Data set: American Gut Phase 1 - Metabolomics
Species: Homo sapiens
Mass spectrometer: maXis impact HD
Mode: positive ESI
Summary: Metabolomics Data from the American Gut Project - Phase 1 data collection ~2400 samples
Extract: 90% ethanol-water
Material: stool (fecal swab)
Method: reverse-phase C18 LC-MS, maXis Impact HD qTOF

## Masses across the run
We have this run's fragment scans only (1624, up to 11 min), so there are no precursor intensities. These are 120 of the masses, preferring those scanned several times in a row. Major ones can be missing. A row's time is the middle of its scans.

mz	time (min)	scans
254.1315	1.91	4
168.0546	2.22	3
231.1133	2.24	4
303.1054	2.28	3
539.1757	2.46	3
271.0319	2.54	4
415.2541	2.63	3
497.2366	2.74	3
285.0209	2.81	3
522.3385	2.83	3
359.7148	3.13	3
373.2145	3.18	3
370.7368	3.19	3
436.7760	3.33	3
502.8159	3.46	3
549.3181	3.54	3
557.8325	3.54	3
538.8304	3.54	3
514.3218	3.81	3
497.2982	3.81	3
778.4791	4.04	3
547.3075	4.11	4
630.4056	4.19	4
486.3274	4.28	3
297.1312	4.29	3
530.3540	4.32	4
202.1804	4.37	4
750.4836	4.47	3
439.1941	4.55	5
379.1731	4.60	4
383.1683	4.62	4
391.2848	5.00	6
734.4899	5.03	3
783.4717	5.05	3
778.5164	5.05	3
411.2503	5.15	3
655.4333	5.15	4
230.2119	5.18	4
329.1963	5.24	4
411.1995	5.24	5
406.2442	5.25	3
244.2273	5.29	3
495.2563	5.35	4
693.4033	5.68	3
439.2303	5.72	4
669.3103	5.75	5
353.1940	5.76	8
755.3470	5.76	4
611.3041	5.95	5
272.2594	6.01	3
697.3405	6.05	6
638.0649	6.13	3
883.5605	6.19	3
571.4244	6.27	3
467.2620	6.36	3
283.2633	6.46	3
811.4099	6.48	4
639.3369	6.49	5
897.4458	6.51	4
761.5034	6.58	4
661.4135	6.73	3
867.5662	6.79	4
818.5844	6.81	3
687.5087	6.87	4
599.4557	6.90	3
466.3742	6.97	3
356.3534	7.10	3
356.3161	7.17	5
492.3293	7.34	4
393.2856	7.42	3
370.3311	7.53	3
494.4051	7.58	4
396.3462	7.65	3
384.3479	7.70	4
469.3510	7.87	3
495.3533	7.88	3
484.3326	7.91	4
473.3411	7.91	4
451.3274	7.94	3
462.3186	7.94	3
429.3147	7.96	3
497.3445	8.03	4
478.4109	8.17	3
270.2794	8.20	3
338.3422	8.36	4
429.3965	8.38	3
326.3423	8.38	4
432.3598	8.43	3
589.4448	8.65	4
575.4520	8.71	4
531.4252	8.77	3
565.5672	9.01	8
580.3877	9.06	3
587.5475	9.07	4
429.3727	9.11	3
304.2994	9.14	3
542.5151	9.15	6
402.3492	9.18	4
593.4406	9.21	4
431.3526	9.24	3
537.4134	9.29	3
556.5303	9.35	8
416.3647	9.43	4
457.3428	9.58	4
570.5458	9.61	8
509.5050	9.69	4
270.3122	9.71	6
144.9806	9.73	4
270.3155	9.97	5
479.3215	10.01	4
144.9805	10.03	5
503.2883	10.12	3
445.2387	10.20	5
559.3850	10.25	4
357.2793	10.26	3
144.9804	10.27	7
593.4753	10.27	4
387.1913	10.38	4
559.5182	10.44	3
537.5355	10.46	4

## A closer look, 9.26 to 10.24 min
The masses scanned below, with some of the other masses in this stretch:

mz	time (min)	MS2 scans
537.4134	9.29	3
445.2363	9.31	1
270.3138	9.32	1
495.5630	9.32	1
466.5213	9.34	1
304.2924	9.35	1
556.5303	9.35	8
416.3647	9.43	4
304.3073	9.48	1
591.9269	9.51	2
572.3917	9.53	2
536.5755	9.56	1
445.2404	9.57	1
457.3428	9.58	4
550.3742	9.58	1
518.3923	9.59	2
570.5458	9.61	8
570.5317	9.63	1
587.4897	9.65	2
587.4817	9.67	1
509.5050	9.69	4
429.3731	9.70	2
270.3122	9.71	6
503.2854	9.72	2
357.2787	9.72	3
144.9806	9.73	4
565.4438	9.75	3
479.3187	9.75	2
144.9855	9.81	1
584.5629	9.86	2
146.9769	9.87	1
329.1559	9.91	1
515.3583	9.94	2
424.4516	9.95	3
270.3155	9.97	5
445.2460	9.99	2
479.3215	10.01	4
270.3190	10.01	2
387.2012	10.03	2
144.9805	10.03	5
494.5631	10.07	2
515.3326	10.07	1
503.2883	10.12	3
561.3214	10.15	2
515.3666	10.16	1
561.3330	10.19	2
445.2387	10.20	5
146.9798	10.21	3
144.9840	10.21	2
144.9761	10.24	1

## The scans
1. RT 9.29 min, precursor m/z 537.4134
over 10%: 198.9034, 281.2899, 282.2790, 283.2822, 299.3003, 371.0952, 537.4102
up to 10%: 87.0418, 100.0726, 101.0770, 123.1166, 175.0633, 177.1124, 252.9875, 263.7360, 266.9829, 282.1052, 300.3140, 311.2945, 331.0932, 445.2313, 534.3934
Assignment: Ion formula probably C30H58NaO6+. This ion alone may not settle the call.

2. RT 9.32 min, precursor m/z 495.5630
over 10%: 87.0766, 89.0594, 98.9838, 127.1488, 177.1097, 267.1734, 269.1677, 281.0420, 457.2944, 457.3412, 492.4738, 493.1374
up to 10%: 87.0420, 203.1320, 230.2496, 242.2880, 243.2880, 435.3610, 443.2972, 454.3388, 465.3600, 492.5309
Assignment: Low-mass fragments fit 127.1488 C9H19+, 89.0594 C4H9O2+. Formula: undetermined. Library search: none.

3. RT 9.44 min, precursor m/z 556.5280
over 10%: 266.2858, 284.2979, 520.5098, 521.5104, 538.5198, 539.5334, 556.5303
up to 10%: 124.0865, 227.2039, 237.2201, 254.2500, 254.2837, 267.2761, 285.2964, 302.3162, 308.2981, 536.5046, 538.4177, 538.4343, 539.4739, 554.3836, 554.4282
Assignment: Likely formula C34H69NO4 ([M+H]+, ion C34H70NO4+).

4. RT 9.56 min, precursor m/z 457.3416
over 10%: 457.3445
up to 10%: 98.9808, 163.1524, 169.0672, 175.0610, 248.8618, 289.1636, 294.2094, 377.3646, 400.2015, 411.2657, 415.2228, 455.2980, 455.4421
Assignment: Ion formula probably C28H45N2O3+. This scan alone may not settle the call.

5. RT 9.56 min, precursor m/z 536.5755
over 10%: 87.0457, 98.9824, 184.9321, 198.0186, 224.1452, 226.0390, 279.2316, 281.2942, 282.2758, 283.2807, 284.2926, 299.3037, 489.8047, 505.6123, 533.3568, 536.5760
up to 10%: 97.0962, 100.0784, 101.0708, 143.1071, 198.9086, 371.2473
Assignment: Ion formula probably C36H74NO+. This scan alone may not settle the call. Some main peaks are unassigned, so the spectrum may be mixed.

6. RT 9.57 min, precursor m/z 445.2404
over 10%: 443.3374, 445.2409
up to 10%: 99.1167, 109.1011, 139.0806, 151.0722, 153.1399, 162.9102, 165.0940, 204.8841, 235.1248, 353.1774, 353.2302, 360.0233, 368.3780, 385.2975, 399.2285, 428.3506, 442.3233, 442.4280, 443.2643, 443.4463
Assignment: Low-mass fragments fit 109.1011 C8H13+, 99.1167 C7H15+. Formula: undetermined. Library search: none.

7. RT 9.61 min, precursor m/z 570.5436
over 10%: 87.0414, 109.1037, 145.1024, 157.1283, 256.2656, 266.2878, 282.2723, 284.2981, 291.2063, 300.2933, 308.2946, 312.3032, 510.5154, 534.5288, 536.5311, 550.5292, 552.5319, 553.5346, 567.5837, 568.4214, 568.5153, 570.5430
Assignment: Tentatively the lipid Cer 35:0;O3 (C35H71NO4, [M+H]+).

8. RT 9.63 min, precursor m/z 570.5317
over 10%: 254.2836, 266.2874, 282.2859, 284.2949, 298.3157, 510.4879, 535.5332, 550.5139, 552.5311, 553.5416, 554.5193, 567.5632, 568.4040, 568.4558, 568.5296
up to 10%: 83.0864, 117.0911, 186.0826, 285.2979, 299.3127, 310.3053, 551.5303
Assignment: Low-mass fragments fit 117.0911 C6H13O2+, 83.0864 C6H11+. Formula: undetermined. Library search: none.

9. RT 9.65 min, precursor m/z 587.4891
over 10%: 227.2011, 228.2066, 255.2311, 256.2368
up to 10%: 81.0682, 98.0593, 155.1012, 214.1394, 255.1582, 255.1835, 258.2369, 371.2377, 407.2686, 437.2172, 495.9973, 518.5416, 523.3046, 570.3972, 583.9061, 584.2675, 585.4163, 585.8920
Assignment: Ion formula probably C34H67O7+. This scan alone may not settle the call.
Annotated peaks:
227.2011 C14H27O2+
255.1582 C14H23O4+
255.2311 C16H31O2+

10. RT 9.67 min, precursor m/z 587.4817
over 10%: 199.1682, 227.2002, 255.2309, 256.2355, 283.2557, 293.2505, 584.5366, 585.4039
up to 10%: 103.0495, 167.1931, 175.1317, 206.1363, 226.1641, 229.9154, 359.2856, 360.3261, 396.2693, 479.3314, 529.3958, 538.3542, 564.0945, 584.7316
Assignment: Low-mass fragments fit 103.0495 C3H7N2O2+. Formula: undetermined. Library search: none.

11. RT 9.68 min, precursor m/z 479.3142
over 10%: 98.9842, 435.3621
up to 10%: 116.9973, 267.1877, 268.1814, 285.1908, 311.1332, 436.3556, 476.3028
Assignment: Ion formula probably C24H48O7P+. This scan alone may not settle the call.
Annotated peaks:
98.9842 H4O4P+

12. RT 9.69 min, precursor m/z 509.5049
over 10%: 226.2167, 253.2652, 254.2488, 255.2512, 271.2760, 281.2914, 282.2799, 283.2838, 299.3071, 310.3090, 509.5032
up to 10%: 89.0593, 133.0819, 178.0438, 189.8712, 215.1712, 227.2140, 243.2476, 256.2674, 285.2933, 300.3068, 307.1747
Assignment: Ion formula probably C32H65N2O2+. This scan alone may not settle the call.
Annotated peaks:
226.2167 C14H28NO+
254.2488 C16H32NO+
282.2799 C18H36NO+
310.3090 C20H40NO+
509.5032 precursor
Ranked candidates for C32H64N2O2 [M+H]+:
0.11 N-[2-(tetradecanoylamino)ethyl]hexadecanamide, CCCCCCCCCCCCCCCC(=O)NCCNC(=O)CCCCCCCCCCCCC
0.03 N-[4-(tetradecanoylamino)butyl]tetradecanamide, CCCCCCCCCCCCCC(=O)NCCCCNC(=O)CCCCCCCCCCCCC
0.86 something else

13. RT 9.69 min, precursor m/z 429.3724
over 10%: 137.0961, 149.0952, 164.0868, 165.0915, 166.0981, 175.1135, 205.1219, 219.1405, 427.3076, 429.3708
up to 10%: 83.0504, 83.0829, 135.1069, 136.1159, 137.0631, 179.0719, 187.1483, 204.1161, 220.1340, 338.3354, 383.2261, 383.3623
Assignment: Ion formula C29H49O2+; adduct and structure open.

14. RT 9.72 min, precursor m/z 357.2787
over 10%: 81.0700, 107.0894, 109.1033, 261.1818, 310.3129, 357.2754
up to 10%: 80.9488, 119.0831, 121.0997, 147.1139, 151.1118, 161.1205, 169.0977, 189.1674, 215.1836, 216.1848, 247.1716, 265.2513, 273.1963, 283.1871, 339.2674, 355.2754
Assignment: Mass differences fit H2O to 339.2674. Low-mass fragments fit 151.1118 C10H15O+, 81.0700 C6H9+. Formula: undetermined. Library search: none.

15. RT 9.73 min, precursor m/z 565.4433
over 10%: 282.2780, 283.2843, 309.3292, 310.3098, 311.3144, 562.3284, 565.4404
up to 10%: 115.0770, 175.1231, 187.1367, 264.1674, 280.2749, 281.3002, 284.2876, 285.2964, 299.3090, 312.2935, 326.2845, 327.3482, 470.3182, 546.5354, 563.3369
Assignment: Ion formula probably C32H62NaO6+. This ion alone may not settle the call.

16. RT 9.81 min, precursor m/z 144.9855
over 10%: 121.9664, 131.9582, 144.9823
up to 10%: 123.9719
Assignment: Ion formula probably C5H2N2NaS+. Some main peaks are unassigned, so the spectrum may be mixed.

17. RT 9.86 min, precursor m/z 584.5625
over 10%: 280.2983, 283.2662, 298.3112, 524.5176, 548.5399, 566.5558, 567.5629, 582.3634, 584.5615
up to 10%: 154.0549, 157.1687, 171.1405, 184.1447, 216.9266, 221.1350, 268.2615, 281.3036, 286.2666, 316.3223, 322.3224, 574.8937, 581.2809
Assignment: Likely formula C36H73NO4 ([M+H]+, ion C36H74NO4+).

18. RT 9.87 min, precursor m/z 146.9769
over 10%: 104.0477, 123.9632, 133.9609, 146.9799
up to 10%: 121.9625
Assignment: Likely inorganic or metal-containing ion.

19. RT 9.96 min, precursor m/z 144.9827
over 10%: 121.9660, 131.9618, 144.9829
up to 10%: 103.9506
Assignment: Likely inorganic or metal-containing ion.

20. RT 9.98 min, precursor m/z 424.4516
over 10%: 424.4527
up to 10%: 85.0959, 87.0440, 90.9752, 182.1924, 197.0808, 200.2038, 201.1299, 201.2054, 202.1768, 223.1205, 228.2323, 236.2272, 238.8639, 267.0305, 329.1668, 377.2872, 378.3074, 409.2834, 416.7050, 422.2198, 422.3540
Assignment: Ion formula probably C28H58NO+. This scan alone may not settle the call.

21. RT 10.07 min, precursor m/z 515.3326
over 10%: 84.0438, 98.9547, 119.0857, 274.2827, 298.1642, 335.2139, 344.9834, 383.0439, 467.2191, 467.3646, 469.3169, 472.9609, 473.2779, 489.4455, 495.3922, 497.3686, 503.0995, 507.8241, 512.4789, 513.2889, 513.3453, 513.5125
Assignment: Ion formula probably C26H47N2O8+.

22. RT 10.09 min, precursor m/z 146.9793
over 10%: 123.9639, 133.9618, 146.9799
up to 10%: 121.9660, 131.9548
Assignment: Likely inorganic or metal-containing ion.

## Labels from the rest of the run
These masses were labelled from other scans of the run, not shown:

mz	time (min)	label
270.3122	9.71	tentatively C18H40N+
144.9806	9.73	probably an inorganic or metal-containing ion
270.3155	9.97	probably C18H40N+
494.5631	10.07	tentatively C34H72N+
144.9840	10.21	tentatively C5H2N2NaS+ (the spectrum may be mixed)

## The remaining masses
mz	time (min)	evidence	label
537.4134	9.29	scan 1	tentatively C30H58NaO6+
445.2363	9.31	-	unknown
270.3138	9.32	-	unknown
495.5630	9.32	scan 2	unknown
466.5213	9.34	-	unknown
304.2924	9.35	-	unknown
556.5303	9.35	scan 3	probably C34H69NO4 [M+H]+
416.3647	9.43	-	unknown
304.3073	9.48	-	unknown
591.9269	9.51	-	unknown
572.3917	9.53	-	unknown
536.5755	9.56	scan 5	tentatively C36H74NO+ (the spectrum may be mixed)
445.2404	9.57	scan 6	unknown
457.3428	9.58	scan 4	tentatively C28H45N2O3+
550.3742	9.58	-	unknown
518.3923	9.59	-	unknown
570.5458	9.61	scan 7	tentatively Cer 35:0;O3, C35H71NO4 [M+H]+
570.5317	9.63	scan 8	unknown
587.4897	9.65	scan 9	tentatively C34H67O7+
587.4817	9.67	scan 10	unknown
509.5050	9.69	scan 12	tentatively C32H65N2O2+
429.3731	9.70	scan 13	probably C29H49O2+
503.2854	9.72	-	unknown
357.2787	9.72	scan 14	unknown
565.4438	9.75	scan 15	tentatively C32H62NaO6+
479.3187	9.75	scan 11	tentatively C24H48O7P+
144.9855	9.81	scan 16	tentatively C5H2N2NaS+ (the spectrum may be mixed)
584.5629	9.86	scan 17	probably C36H73NO4 [M+H]+
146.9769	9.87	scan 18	probably an inorganic or metal-containing ion
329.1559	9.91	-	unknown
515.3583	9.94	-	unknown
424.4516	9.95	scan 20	tentatively C28H58NO+
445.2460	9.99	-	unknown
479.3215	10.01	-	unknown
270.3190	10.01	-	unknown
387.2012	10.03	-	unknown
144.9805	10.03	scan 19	probably an inorganic or metal-containing ion
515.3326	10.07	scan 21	tentatively C26H47N2O8+
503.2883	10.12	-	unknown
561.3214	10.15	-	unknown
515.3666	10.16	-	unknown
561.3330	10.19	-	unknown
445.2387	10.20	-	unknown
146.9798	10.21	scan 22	probably an inorganic or metal-containing ion
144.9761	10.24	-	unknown